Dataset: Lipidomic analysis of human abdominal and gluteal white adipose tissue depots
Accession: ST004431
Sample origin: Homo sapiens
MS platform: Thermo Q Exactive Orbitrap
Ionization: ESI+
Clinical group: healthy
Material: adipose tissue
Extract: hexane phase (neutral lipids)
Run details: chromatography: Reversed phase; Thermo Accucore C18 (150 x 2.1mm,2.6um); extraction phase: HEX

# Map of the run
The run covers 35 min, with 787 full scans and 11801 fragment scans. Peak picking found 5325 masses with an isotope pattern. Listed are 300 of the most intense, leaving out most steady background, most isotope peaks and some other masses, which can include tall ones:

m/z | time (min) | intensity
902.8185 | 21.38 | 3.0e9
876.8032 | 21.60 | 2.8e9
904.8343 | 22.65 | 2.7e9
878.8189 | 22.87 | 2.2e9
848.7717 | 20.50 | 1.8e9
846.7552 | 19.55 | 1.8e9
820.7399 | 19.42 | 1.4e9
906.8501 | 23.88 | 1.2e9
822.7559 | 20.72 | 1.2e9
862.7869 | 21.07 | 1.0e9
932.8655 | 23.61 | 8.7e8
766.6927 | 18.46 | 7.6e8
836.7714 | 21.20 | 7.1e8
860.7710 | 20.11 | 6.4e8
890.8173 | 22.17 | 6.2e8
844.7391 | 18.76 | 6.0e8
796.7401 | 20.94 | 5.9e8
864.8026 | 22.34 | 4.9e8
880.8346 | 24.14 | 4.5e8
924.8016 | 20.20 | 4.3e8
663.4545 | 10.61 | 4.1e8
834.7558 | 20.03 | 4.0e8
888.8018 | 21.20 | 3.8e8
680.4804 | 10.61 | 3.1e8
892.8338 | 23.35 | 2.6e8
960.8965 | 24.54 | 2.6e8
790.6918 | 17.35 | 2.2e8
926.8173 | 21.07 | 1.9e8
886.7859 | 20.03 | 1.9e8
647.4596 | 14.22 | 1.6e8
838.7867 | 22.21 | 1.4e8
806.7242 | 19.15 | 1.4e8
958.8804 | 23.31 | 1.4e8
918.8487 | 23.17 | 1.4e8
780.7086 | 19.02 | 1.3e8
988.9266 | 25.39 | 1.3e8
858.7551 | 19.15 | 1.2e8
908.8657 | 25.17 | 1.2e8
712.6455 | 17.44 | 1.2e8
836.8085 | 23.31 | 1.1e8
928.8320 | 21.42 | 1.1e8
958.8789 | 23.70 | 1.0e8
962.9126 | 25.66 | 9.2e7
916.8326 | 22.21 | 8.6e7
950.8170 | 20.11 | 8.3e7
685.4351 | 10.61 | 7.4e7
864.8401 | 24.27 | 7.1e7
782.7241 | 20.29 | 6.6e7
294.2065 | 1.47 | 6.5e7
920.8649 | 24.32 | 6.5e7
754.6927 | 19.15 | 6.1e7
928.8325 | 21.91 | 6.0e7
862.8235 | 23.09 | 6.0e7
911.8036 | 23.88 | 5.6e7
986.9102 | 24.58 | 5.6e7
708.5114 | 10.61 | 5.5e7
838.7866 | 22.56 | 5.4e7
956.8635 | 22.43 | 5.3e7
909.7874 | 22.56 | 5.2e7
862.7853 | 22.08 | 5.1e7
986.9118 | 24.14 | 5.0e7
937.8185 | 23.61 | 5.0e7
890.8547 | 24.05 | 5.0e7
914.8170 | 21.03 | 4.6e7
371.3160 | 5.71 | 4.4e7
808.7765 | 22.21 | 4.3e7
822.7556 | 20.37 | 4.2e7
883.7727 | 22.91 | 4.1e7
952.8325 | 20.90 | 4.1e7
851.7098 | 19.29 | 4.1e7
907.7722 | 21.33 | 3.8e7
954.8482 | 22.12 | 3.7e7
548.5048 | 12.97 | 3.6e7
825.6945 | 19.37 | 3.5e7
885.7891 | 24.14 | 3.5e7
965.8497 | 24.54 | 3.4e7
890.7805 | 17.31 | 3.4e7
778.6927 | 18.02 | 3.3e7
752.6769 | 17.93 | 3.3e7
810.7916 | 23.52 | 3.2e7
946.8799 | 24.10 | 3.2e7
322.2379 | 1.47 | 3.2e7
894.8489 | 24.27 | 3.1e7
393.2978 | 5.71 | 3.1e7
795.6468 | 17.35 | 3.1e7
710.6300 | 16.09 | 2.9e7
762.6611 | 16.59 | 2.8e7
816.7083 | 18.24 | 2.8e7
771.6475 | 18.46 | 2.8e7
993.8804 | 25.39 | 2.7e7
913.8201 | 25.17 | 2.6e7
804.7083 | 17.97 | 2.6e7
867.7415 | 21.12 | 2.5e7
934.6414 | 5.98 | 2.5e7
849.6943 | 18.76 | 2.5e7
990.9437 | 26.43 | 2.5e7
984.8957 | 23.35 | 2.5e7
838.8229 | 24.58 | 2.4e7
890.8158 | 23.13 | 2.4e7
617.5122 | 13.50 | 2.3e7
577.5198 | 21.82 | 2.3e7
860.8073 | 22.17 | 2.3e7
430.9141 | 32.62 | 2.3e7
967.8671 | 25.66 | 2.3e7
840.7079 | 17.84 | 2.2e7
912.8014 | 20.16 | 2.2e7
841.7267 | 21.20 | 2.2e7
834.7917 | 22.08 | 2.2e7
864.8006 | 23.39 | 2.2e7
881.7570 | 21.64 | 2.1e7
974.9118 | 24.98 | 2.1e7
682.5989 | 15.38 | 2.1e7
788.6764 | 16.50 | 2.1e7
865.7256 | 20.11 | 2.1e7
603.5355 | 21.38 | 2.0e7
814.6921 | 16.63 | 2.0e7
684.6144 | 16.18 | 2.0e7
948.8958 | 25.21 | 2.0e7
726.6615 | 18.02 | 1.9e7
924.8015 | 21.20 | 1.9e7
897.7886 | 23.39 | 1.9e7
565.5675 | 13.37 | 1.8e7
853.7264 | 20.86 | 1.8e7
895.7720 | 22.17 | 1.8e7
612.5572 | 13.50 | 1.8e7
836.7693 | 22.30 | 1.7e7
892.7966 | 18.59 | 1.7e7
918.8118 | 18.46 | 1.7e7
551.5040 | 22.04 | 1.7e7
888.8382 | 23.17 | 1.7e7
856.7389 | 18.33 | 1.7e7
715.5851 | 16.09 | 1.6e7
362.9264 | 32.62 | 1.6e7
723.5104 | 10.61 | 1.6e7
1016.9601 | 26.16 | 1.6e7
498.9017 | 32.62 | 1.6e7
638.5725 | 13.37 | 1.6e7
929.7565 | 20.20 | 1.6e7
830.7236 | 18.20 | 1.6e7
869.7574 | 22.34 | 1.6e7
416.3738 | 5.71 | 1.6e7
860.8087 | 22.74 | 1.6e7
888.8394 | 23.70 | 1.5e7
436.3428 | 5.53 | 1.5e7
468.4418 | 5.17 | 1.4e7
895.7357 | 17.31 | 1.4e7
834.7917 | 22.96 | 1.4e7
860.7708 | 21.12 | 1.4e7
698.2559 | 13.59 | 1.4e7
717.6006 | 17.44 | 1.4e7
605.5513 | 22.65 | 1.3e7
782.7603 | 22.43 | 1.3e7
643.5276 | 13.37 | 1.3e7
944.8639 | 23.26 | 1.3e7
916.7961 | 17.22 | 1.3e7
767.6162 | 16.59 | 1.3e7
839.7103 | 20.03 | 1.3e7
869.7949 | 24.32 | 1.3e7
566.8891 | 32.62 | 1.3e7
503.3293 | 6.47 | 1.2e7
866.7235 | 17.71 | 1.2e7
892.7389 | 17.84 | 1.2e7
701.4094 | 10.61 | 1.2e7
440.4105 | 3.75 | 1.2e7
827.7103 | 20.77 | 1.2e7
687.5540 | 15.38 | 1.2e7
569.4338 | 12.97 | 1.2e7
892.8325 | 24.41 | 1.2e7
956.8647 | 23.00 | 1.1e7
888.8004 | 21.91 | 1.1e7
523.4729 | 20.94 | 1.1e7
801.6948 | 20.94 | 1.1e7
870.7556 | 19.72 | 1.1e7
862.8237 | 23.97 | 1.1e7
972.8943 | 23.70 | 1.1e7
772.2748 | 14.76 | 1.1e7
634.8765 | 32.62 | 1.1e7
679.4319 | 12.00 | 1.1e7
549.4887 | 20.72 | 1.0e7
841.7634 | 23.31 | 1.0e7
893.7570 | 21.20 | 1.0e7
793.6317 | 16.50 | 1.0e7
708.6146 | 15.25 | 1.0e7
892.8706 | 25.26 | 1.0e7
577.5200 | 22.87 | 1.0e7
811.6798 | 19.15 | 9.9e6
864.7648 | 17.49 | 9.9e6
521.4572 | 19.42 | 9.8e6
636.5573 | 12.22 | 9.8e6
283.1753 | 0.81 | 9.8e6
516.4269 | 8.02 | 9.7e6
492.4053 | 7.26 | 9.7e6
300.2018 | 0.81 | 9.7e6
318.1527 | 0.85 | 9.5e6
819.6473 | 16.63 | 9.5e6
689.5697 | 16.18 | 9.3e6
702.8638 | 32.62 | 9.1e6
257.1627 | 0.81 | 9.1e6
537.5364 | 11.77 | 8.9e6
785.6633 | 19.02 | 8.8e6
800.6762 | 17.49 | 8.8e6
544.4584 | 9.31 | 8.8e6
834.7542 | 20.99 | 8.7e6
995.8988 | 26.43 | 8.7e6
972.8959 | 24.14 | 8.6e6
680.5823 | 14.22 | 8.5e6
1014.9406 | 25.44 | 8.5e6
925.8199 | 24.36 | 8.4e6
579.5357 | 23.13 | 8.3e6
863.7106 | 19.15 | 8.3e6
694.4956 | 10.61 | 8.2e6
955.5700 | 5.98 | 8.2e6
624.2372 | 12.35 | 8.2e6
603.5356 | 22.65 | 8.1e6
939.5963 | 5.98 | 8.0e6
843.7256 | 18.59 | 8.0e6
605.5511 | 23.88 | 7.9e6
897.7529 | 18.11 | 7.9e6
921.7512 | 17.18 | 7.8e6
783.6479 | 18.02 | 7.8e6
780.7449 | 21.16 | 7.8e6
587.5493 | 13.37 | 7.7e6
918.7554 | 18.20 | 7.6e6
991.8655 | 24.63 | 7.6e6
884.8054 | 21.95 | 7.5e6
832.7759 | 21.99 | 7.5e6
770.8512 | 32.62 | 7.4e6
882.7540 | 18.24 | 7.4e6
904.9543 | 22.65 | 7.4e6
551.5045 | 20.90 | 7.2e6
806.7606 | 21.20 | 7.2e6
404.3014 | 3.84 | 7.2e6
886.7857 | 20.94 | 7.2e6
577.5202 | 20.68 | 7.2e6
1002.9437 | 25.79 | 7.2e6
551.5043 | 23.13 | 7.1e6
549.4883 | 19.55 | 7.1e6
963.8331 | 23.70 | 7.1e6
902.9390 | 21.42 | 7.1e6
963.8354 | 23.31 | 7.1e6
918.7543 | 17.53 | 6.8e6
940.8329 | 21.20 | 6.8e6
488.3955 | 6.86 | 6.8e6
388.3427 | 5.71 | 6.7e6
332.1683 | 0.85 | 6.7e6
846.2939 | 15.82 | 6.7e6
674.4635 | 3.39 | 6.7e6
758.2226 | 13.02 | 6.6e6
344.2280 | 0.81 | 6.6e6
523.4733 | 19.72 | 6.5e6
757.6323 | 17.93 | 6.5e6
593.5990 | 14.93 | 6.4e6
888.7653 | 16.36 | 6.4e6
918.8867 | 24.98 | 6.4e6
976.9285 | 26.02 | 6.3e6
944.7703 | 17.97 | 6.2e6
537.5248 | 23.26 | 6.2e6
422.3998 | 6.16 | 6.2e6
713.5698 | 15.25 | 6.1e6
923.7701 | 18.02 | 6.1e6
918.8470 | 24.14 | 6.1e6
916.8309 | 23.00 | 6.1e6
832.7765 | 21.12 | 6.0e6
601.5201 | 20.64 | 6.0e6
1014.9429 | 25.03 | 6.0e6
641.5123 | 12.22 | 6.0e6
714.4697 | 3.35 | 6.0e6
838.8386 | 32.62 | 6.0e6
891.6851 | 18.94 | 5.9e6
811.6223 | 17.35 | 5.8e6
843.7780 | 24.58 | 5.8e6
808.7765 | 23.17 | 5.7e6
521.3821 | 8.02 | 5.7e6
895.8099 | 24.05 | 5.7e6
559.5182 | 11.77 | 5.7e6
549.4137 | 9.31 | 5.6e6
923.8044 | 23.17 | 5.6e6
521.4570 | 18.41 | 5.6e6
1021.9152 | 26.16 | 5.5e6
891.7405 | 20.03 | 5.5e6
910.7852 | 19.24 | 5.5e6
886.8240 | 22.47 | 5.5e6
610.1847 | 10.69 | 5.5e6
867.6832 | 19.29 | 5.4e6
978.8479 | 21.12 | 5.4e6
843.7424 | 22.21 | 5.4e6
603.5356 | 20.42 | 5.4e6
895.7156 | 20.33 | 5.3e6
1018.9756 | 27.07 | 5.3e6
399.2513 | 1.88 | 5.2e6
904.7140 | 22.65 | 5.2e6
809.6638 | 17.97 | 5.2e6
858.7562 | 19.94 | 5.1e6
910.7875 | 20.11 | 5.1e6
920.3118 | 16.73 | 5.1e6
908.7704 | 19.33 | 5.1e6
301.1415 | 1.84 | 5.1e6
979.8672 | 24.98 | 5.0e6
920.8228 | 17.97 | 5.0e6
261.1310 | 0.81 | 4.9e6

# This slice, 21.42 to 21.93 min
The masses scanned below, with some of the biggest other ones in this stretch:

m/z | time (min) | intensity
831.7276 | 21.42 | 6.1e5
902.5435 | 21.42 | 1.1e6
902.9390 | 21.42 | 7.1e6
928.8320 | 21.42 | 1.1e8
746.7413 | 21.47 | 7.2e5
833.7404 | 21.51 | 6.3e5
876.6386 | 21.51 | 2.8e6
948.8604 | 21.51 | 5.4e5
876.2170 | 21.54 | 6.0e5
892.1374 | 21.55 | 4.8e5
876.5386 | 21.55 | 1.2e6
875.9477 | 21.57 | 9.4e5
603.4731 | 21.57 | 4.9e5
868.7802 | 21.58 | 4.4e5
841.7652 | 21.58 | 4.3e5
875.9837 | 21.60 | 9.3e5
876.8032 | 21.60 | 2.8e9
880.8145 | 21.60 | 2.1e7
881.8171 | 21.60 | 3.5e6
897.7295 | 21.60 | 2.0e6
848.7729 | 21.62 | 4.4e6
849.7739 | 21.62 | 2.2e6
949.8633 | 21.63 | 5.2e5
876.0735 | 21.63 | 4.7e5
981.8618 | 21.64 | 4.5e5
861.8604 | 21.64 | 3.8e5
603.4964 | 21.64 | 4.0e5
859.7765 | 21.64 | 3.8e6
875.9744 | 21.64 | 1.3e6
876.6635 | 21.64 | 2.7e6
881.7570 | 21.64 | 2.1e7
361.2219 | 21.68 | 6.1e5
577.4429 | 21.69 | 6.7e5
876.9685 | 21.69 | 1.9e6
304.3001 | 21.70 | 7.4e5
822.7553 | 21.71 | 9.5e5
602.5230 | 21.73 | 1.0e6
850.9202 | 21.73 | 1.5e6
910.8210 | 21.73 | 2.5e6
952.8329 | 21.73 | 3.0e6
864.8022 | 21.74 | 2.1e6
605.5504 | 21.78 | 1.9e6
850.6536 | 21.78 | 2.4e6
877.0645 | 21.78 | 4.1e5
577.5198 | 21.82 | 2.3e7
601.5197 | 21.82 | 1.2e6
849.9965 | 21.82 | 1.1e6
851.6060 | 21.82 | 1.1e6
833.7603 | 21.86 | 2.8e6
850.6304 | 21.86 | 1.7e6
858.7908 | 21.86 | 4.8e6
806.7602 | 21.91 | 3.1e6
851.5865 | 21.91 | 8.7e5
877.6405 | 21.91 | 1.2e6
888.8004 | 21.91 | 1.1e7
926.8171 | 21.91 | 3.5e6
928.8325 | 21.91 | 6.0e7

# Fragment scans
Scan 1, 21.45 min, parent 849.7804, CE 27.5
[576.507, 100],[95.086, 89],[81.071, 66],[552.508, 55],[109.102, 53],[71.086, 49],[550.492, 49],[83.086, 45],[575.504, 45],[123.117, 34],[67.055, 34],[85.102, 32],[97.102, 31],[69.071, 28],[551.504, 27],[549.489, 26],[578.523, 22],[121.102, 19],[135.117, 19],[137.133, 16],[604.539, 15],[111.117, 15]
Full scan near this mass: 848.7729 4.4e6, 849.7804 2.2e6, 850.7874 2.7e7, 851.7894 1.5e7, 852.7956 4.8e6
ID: Small ions: 137.133 C10H17+, 111.117 C8H15+, 109.102 C8H13+, 97.102 C7H13+, 95.086 C7H11+, 85.102 C6H13+, 83.086 C6H11+, 81.071 C6H9+, 71.086 C5H11+, 69.071 C5H9+, 67.055 C5H7+. No formula scored well. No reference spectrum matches.

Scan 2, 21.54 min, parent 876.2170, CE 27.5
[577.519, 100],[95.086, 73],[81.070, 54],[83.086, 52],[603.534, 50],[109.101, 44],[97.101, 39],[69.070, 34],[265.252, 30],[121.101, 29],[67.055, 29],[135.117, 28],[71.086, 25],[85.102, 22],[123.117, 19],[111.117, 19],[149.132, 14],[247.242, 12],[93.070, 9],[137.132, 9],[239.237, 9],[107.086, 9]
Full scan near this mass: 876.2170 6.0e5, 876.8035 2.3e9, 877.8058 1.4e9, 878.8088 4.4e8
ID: Small ions: 111.117 C8H15+, 109.101 C8H13+, 107.086 C8H11+, 97.101 C7H13+, 95.086 C7H11+, 93.070 C7H9+, 85.102 C6H13+, 83.086 C6H11+, 81.070 C6H9+, 71.086 C5H11+, 69.070 C5H9+, 67.055 C5H7+. No formula scored well. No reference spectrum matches. The spectrum may be mixed.

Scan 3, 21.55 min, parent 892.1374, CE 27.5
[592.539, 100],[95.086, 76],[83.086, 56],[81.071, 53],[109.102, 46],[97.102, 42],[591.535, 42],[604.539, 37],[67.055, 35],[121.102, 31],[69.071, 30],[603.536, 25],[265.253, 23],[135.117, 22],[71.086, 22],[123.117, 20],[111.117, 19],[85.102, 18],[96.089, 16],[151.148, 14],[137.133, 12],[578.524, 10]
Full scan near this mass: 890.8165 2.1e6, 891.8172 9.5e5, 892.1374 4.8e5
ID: Small ions: 151.148 C11H19+, 137.133 C10H17+, 111.117 C8H15+, 109.102 C8H13+, 97.102 C7H13+, 95.086 C7H11+, 85.102 C6H13+, 83.086 C6H11+, 81.071 C6H9+, 71.086 C5H11+, 69.071 C5H9+, 67.055 C5H7+. No formula scored well. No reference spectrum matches. The spectrum may be mixed.

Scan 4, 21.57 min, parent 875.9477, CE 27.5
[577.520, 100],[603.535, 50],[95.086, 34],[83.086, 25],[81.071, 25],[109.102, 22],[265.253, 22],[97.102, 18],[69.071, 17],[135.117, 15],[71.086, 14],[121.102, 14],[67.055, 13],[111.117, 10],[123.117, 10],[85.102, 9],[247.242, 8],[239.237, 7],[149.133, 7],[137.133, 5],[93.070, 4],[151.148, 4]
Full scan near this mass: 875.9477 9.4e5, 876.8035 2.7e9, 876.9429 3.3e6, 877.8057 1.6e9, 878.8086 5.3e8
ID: Small ions: 149.133 C11H17+, 111.117 C8H15+, 109.102 C8H13+, 97.102 C7H13+, 95.086 C7H11+, 85.102 C6H13+, 83.086 C6H11+, 81.071 C6H9+, 71.086 C5H11+, 69.071 C5H9+, 67.055 C5H7+. No formula scored well. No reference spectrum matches. The spectrum may be mixed.

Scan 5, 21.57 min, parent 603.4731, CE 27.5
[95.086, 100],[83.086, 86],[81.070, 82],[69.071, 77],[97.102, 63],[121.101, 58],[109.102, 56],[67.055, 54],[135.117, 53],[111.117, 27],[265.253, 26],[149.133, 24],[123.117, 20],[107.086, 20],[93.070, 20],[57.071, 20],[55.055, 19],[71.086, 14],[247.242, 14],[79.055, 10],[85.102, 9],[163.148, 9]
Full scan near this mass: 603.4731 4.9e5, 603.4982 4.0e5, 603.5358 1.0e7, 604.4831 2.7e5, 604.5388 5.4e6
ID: Small ions: 111.117 C8H15+, 109.102 C8H13+, 107.086 C8H11+, 97.102 C7H13+, 95.086 C7H11+, 93.070 C7H9+, 85.102 C6H13+, 83.086 C6H11+, 81.070 C6H9+, 79.055 C6H7+, 71.086 C5H11+, 69.071 C5H9+, 67.055 C5H7+, 57.071 C4H9+, 55.055 C4H7+. No formula scored well. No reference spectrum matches. The spectrum may be mixed.

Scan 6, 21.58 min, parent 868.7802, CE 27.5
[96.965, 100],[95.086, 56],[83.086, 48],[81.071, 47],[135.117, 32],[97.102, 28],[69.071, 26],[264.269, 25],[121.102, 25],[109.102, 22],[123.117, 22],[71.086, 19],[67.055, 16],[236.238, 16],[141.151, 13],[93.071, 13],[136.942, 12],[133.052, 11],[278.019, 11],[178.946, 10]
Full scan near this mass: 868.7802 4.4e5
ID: Small ions: 133.052 C6H5N4+, 109.102 C8H13+, 97.102 C7H13+, 95.086 C7H11+, 93.071 C7H9+, 83.086 C6H11+, 81.071 C6H9+, 71.086 C5H11+, 69.071 C5H9+, 67.055 C5H7+. No formula scored well. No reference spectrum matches.

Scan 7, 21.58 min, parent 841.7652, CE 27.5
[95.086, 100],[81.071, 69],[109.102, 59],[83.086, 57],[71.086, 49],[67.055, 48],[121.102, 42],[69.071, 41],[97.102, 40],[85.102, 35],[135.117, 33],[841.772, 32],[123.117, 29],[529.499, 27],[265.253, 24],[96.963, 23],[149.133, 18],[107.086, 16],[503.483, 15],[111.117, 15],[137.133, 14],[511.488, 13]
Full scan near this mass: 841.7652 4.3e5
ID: Ion formula probably C55H101O5+.
Peak formulas, by exact mass:
- m/z 841.772 C55H101O5+ (precursor)
- m/z 529.499 C36H65O2+
- m/z 503.483 C34H63O2+
- m/z 149.133 C11H17+
- m/z 137.133 C10H17+
- m/z 111.117 C8H15+
- m/z 109.102 C8H13+
- m/z 107.086 C8H11+
- m/z 97.102 C7H13+
- m/z 95.086 C7H11+
- m/z 85.102 C6H13+
- m/z 83.086 C6H11+
- m/z 81.071 C6H9+
- m/z 71.086 C5H11+
- m/z 69.071 C5H9+
- m/z 67.055 C5H7+

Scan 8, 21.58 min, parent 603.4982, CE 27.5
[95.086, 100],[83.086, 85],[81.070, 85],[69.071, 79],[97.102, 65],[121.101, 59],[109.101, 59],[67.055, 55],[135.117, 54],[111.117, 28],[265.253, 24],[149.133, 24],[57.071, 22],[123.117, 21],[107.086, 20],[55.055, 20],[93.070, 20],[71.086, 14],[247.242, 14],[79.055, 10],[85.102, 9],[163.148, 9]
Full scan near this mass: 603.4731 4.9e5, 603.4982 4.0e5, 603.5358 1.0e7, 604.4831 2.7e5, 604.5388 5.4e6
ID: Ion formula probably C36H68NaO5+. The spectrum may be mixed.
Peak formulas, by exact mass:
- m/z 163.148 C12H19+
- m/z 149.133 C11H17+
- m/z 111.117 C8H15+
- m/z 109.101 C8H13+
- m/z 107.086 C8H11+
- m/z 97.102 C7H13+
- m/z 95.086 C7H11+
- m/z 93.070 C7H9+
- m/z 85.102 C6H13+
- m/z 83.086 C6H11+
- m/z 81.070 C6H9+
- m/z 79.055 C6H7+
- m/z 71.086 C5H11+
- m/z 69.071 C5H9+
- m/z 67.055 C5H7+
- m/z 57.071 C4H9+
- m/z 55.055 C4H7+

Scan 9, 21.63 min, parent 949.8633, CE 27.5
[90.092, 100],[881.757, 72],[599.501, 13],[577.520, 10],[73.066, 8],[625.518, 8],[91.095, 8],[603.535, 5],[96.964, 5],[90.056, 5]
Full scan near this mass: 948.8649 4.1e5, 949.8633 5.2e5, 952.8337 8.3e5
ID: Small ions: 90.092 C4H12NO+, 73.066 C4H9O+. No formula scored well. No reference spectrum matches.

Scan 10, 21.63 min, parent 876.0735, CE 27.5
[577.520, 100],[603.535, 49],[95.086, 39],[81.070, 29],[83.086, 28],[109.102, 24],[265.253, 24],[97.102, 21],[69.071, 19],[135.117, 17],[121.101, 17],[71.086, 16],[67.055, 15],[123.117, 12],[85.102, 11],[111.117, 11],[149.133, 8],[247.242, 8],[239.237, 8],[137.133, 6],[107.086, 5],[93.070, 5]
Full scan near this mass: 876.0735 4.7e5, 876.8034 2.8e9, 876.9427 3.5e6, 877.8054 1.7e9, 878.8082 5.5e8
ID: Small ions: 149.133 C11H17+, 137.133 C10H17+, 111.117 C8H15+, 109.102 C8H13+, 107.086 C8H11+, 97.102 C7H13+, 95.086 C7H11+, 85.102 C6H13+, 83.086 C6H11+, 81.070 C6H9+, 71.086 C5H11+, 69.071 C5H9+, 67.055 C5H7+. No formula scored well. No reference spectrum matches. The spectrum may be mixed.

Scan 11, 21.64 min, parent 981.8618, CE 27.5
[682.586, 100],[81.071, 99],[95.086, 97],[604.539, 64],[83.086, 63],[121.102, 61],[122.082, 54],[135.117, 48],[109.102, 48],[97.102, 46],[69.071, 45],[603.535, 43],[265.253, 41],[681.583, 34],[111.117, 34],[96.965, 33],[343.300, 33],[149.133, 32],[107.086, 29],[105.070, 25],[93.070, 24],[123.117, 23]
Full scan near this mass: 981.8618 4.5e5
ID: Ion formula probably C62H113N2O6+. Another ion of the same compound would help confirm this. (p = 0.68).
Peak formulas, by exact mass:
- m/z 265.253 C18H33O+
- m/z 149.133 C11H17+
- m/z 122.082 C4H12NO3+
- m/z 111.117 C8H15+
- m/z 109.102 C8H13+
- m/z 107.086 C8H11+
- m/z 105.070 C8H9+
- m/z 97.102 C7H13+
- m/z 95.086 C7H11+
- m/z 93.070 C7H9+
- m/z 83.086 C6H11+
- m/z 81.071 C6H9+
- m/z 69.071 C5H9+

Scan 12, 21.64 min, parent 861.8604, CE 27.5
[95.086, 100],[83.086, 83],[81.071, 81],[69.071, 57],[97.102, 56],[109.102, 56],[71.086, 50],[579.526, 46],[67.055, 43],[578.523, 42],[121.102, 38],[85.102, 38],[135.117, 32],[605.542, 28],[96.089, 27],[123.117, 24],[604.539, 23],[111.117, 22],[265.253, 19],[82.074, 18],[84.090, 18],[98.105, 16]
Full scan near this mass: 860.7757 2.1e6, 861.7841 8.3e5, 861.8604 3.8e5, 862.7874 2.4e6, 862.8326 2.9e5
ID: Small ions: 111.117 C8H15+, 109.102 C8H13+, 97.102 C7H13+, 95.086 C7H11+, 85.102 C6H13+, 83.086 C6H11+, 81.071 C6H9+, 71.086 C5H11+, 69.071 C5H9+, 67.055 C5H7+. No formula scored well. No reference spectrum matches. The spectrum may be mixed.

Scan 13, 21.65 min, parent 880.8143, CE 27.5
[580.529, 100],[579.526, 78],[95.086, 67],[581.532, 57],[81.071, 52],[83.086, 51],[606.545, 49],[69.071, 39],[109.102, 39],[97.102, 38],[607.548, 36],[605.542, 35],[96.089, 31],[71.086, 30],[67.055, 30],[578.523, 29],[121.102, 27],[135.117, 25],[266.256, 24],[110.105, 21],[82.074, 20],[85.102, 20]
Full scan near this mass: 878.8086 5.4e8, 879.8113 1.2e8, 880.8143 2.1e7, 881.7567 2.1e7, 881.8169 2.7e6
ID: Small ions: 109.102 C8H13+, 97.102 C7H13+, 95.086 C7H11+, 85.102 C6H13+, 83.086 C6H11+, 81.071 C6H9+, 71.086 C5H11+, 69.071 C5H9+, 67.055 C5H7+. No formula scored well. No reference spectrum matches.

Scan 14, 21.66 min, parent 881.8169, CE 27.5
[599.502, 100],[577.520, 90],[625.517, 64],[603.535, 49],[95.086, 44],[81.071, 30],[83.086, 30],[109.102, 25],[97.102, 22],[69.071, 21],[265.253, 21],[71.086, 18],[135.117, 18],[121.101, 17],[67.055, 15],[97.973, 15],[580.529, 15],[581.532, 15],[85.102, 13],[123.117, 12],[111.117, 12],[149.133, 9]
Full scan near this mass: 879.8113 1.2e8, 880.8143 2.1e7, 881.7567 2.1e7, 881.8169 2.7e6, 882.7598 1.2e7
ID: Small ions: 149.133 C11H17+, 111.117 C8H15+, 109.102 C8H13+, 97.102 C7H13+, 95.086 C7H11+, 85.102 C6H13+, 83.086 C6H11+, 81.071 C6H9+, 71.086 C5H11+, 69.071 C5H9+, 67.055 C5H7+. No formula scored well. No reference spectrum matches. The spectrum may be mixed.

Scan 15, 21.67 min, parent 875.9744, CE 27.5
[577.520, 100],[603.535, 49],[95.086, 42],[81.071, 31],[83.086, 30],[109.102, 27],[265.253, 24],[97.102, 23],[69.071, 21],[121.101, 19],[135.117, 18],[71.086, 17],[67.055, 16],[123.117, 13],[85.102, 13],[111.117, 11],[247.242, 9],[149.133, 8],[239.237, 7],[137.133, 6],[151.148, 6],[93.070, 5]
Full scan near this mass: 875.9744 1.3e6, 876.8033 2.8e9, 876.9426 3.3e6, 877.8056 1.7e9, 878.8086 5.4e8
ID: Small ions: 151.148 C11H19+, 149.133 C11H17+, 137.133 C10H17+, 111.117 C8H15+, 109.102 C8H13+, 97.102 C7H13+, 95.086 C7H11+, 93.070 C7H9+, 85.102 C6H13+, 83.086 C6H11+, 81.071 C6H9+, 71.086 C5H11+, 69.071 C5H9+, 67.055 C5H7+. No formula scored well. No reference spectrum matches. The spectrum may be mixed.

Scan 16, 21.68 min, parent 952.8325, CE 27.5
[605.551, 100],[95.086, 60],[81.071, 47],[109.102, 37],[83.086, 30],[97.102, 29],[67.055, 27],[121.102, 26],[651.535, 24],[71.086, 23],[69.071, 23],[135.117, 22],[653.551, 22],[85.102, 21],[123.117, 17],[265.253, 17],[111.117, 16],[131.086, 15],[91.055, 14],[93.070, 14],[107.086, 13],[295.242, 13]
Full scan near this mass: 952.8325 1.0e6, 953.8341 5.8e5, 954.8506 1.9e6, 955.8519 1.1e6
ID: Lipid: TG 58:6 (C61H106O6, [M+NH4]+).
Peak formulas, by exact mass:
- m/z 605.551 C39H73O4+
- m/z 295.242 C22H31+
- m/z 265.253 C18H33O+
- m/z 131.086 C10H11+
- m/z 111.117 C8H15+
- m/z 109.102 C8H13+
- m/z 107.086 C8H11+
- m/z 97.102 C7H13+
- m/z 95.086 C7H11+
- m/z 93.070 C7H9+
- m/z 91.055 C7H7+
- m/z 85.102 C6H13+
- m/z 83.086 C6H11+
- m/z 81.071 C6H9+
- m/z 71.086 C5H11+
- m/z 69.071 C5H9+
- m/z 67.055 C5H7+

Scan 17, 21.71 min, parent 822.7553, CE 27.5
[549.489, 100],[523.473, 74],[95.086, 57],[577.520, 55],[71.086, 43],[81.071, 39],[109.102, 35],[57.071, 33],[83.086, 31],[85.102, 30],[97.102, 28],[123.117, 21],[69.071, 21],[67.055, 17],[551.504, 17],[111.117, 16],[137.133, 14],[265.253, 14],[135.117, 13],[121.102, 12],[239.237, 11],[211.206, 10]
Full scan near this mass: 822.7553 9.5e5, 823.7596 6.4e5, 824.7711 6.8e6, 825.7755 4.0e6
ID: Lipid: TG 48:1 (C51H96O6, [M+NH4]+).
Peak formulas, by exact mass:
- m/z 577.520 C37H69O4+
- m/z 551.504 C35H67O4+
- m/z 549.489 C35H65O4+
- m/z 523.473 C33H63O4+
- m/z 265.253 C18H33O+
- m/z 239.237 C16H31O+
- m/z 211.206 C14H27O+
- m/z 137.133 C10H17+
- m/z 111.117 C8H15+
- m/z 109.102 C8H13+
- m/z 97.102 C7H13+
- m/z 95.086 C7H11+
- m/z 85.102 C6H13+
- m/z 83.086 C6H11+
- m/z 81.071 C6H9+
- m/z 71.086 C5H11+
- m/z 69.071 C5H9+
- m/z 67.055 C5H7+
- m/z 57.071 C4H9+

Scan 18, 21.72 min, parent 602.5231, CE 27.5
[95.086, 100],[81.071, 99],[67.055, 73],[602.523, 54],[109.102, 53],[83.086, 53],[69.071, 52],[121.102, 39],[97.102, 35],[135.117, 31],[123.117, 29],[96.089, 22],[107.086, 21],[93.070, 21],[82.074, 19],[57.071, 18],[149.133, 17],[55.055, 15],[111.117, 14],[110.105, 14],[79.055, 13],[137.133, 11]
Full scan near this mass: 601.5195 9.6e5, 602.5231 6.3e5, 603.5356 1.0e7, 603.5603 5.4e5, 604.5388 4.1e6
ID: Small ions: 149.133 C11H17+, 137.133 C10H17+, 111.117 C8H15+, 109.102 C8H13+, 107.086 C8H11+, 97.102 C7H13+, 95.086 C7H11+, 93.070 C7H9+, 83.086 C6H11+, 81.071 C6H9+, 79.055 C6H7+, 69.071 C5H9+, 67.055 C5H7+. No formula scored well. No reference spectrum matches.

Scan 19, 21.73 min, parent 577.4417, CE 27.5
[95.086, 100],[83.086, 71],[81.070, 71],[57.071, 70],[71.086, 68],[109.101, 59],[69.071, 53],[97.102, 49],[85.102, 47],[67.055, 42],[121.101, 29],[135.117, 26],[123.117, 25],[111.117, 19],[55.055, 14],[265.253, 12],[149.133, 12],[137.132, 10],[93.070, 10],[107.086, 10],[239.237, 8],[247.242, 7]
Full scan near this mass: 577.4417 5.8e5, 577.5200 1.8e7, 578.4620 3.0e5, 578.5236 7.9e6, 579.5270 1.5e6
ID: Ion formula probably C33H62NaO6+. The spectrum may be mixed.
Peak formulas, by exact mass:
- m/z 149.133 C11H17+
- m/z 137.132 C10H17+
- m/z 111.117 C8H15+
- m/z 109.101 C8H13+
- m/z 107.086 C8H11+
- m/z 97.102 C7H13+
- m/z 95.086 C7H11+
- m/z 93.070 C7H9+
- m/z 85.102 C6H13+
- m/z 83.086 C6H11+
- m/z 81.070 C6H9+
- m/z 71.086 C5H11+
- m/z 69.071 C5H9+
- m/z 67.055 C5H7+
- m/z 57.071 C4H9+
- m/z 55.055 C4H7+

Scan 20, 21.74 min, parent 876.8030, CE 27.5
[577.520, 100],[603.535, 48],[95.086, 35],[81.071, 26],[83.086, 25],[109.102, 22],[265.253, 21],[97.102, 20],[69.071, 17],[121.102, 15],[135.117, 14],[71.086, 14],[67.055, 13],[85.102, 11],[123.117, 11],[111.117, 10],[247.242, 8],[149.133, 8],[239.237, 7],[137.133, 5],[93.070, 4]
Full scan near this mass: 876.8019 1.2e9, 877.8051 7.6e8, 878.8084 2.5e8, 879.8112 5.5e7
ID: Lipid: TG 52:2 (C55H102O6, [M+NH4]+). Only the total of carbons and double bonds is known.
Peak formulas, by exact mass:
- m/z 603.535 C39H71O4+
- m/z 577.520 C37H69O4+
- m/z 265.253 C18H33O+
- m/z 239.237 C16H31O+
- m/z 149.133 C11H17+
- m/z 137.133 C10H17+
- m/z 111.117 C8H15+
- m/z 109.102 C8H13+
- m/z 97.102 C7H13+
- m/z 95.086 C7H11+
- m/z 93.070 C7H9+
- m/z 85.102 C6H13+
- m/z 83.086 C6H11+
- m/z 81.071 C6H9+
- m/z 71.086 C5H11+
- m/z 69.071 C5H9+
- m/z 67.055 C5H7+

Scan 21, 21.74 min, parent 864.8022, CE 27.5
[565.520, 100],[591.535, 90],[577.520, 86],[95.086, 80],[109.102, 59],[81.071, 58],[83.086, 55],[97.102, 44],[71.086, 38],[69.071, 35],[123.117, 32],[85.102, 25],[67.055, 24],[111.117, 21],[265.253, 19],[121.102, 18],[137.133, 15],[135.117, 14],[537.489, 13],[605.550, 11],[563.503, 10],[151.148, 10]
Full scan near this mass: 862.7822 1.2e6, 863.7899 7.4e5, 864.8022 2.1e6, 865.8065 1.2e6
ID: Lipid: TG 51:1 (C54H102O6, [M+NH4]+).
Peak formulas, by exact mass:
- m/z 591.535 C38H71O4+
- m/z 577.520 C37H69O4+
- m/z 565.520 C36H69O4+
- m/z 537.489 C34H65O4+
- m/z 265.253 C18H33O+
- m/z 151.148 C11H19+
- m/z 137.133 C10H17+
- m/z 111.117 C8H15+
- m/z 109.102 C8H13+
- m/z 97.102 C7H13+
- m/z 95.086 C7H11+
- m/z 85.102 C6H13+
- m/z 83.086 C6H11+
- m/z 81.071 C6H9+
- m/z 71.086 C5H11+
- m/z 69.071 C5H9+
- m/z 67.055 C5H7+

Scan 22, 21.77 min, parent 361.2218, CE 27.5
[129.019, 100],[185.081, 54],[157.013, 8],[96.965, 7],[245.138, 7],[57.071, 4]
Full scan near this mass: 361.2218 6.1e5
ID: Tributyl citrate, C18H32O7, [M+H]+, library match (level 2). SMILES CCCCOC(=O)CC(O)(CC(=O)OCCCC)C(=O)OCCCC. Compound class: Organic acids and derivatives > Carboxylic acids and derivatives.
Peak formulas, by exact mass:
- m/z 185.081 C9H13O4+
- m/z 157.013 C6H5O5+
- m/z 129.019 C5H5O4+
- m/z 57.071 C4H9+ (*CCCC)

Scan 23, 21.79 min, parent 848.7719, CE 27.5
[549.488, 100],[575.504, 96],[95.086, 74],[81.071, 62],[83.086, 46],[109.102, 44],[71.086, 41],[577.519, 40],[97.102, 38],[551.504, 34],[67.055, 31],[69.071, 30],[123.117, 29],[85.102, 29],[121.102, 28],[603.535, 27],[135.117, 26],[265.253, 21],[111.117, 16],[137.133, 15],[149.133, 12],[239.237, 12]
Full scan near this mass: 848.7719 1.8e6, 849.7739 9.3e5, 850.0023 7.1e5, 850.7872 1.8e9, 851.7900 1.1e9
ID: [M+NH4]+ of TG 50:2, C53H98O6 (rule-based lipid annotation). Only the total of carbons and double bonds is known.
Peak formulas, by exact mass:
- m/z 575.504 C37H67O4+
- m/z 551.504 C35H67O4+
- m/z 549.488 C35H65O4+
- m/z 239.237 C16H31O+
- m/z 149.133 C11H17+
- m/z 137.133 C10H17+
- m/z 111.117 C8H15+
- m/z 109.102 C8H13+
- m/z 97.102 C7H13+
- m/z 95.086 C7H11+
- m/z 85.102 C6H13+
- m/z 83.086 C6H11+
- m/z 81.071 C6H9+
- m/z 71.086 C5H11+
- m/z 69.071 C5H9+
- m/z 67.055 C5H7+

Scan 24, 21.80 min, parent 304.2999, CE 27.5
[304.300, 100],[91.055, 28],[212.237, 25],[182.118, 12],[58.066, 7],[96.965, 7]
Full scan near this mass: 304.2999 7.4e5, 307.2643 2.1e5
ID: Benzododecinium, CCCCCCCCCCCC[N+](C)(C)Cc1ccccc1 or a close isomer (C21H38N, [M]+). (p = 0.98). Likely class: Benzene and substituted derivatives.
Peak formulas, by exact mass:
- m/z 304.300 C21H38N+ (precursor)
- m/z 212.237 C14H30N+
- m/z 91.055 C7H7+
- m/z 58.066 C3H8N+

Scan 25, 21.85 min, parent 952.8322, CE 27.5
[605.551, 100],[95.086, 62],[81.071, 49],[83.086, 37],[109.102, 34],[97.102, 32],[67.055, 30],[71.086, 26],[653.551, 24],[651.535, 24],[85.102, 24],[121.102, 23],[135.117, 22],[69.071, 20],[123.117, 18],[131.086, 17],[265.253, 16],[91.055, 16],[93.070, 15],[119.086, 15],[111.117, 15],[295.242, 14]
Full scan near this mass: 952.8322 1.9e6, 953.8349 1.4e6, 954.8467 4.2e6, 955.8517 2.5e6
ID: Lipid: TG 58:6 (C61H106O6, [M+NH4]+).
Peak formulas, by exact mass:
- m/z 653.551 C43H73O4+
- m/z 651.535 C43H71O4+
- m/z 605.551 C39H73O4+
- m/z 265.253 C18H33O+
- m/z 131.086 C10H11+
- m/z 119.086 C9H11+
- m/z 111.117 C8H15+
- m/z 109.102 C8H13+
- m/z 97.102 C7H13+
- m/z 95.086 C7H11+
- m/z 93.070 C7H9+
- m/z 91.055 C7H7+
- m/z 85.102 C6H13+
- m/z 83.086 C6H11+
- m/z 81.071 C6H9+
- m/z 71.086 C5H11+
- m/z 69.071 C5H9+
- m/z 67.055 C5H7+

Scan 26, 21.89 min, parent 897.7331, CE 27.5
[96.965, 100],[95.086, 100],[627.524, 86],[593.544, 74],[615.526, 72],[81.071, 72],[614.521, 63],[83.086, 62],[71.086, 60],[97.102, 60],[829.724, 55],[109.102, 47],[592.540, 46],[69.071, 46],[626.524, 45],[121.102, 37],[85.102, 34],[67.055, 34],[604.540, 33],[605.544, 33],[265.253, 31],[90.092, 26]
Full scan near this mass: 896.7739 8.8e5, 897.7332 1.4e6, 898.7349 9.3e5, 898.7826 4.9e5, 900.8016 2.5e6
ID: Appears at about the same time as scan 20, and the two masses fit one molecule, C55H102O6, as [M+NH4]+ there and [M+K]+ here. So this ion is probably C55H102KO6+.
Peak formulas, by exact mass:
- m/z 605.544 C41H74K+
- m/z 593.544 C40H74K+
- m/z 265.253 C18H33O+
- m/z 109.102 C8H13+
- m/z 97.102 C7H13+
- m/z 95.086 C7H11+
- m/z 85.102 C6H13+
- m/z 83.086 C6H11+
- m/z 81.071 C6H9+
- m/z 71.086 C5H11+
- m/z 69.071 C5H9+
- m/z 67.055 C5H7+

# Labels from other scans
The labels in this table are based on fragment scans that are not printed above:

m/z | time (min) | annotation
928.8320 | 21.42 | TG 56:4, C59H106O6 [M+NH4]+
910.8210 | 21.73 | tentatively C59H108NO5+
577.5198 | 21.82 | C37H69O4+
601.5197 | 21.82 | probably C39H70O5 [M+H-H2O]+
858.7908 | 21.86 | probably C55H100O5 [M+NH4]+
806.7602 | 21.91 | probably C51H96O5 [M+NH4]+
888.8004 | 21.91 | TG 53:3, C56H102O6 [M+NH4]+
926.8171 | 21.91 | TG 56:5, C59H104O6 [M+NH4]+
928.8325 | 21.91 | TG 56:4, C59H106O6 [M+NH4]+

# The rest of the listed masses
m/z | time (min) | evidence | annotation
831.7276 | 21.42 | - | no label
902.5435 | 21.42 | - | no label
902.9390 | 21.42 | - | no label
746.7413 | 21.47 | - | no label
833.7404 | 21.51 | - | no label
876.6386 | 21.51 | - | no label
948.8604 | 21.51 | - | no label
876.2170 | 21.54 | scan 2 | no label
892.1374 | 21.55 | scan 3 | no label
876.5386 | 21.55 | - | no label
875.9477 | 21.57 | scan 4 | no label
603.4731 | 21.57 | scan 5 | no label
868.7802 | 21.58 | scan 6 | no label
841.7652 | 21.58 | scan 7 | tentatively C55H101O5+
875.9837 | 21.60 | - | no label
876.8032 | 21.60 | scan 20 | TG 52:2, C55H102O6 [M+NH4]+
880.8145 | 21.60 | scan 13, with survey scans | probably an isotope peak of 876.8032
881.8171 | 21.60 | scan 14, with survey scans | probably an isotope peak of 876.8032
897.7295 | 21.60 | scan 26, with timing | probably [M+K]+ of the molecule that gives 876.8032 (TG 52:2)
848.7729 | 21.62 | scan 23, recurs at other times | TG 50:2, C53H98O6 [M+NH4]+ (perhaps background, or a peak's tail)
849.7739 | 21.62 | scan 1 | no label
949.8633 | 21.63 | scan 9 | no label
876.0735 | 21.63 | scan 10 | no label
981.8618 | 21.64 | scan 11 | tentatively C62H113N2O6+
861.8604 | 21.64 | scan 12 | no label
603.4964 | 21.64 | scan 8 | tentatively C36H68NaO5+ (the spectrum may be mixed)
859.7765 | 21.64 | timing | probably [M+H]+ of the molecule that gives 876.8032 (TG 52:2)
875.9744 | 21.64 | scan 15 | no label
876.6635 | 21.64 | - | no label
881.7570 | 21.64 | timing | probably [M+Na]+ of the molecule that gives 876.8032 (TG 52:2)
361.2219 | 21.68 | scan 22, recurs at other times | putatively Tributyl citrate, C18H32O7 [M+H]+, usually a lab contaminant (perhaps background, or a peak's tail)
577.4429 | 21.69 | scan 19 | tentatively C33H62NaO6+ (the spectrum may be mixed)
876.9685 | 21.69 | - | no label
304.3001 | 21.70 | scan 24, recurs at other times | Benzododecinium or an isomer, C21H38N [M]+, usually a lab contaminant (perhaps background, or a peak's tail)
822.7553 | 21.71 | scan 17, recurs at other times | TG 48:1, C51H96O6 [M+NH4]+ (perhaps background, or a peak's tail)
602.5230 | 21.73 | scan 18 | no label
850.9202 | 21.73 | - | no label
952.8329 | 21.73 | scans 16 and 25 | TG 58:6, C61H106O6 [M+NH4]+
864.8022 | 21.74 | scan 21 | TG 51:1, C54H102O6 [M+NH4]+
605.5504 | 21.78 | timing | probably an in-source fragment of the molecule that gives 952.8329 (TG 58:6)
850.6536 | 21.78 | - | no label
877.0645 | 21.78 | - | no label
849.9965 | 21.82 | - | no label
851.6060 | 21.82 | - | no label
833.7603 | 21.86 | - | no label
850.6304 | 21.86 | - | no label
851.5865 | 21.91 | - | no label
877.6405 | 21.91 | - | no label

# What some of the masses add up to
- At 21.60 min, 4 masses probably come from one molecule, TG 52:2 (C55H102O6): 876.8032 [M+NH4]+, 859.7765 [M+H]+, 881.7570 [M+Na]+ and 897.7295 [M+K]+.
- At 21.73 min, 2 masses probably come from one molecule, TG 58:6 (C61H106O6): 952.8329 [M+NH4]+ and 605.5504 fragment.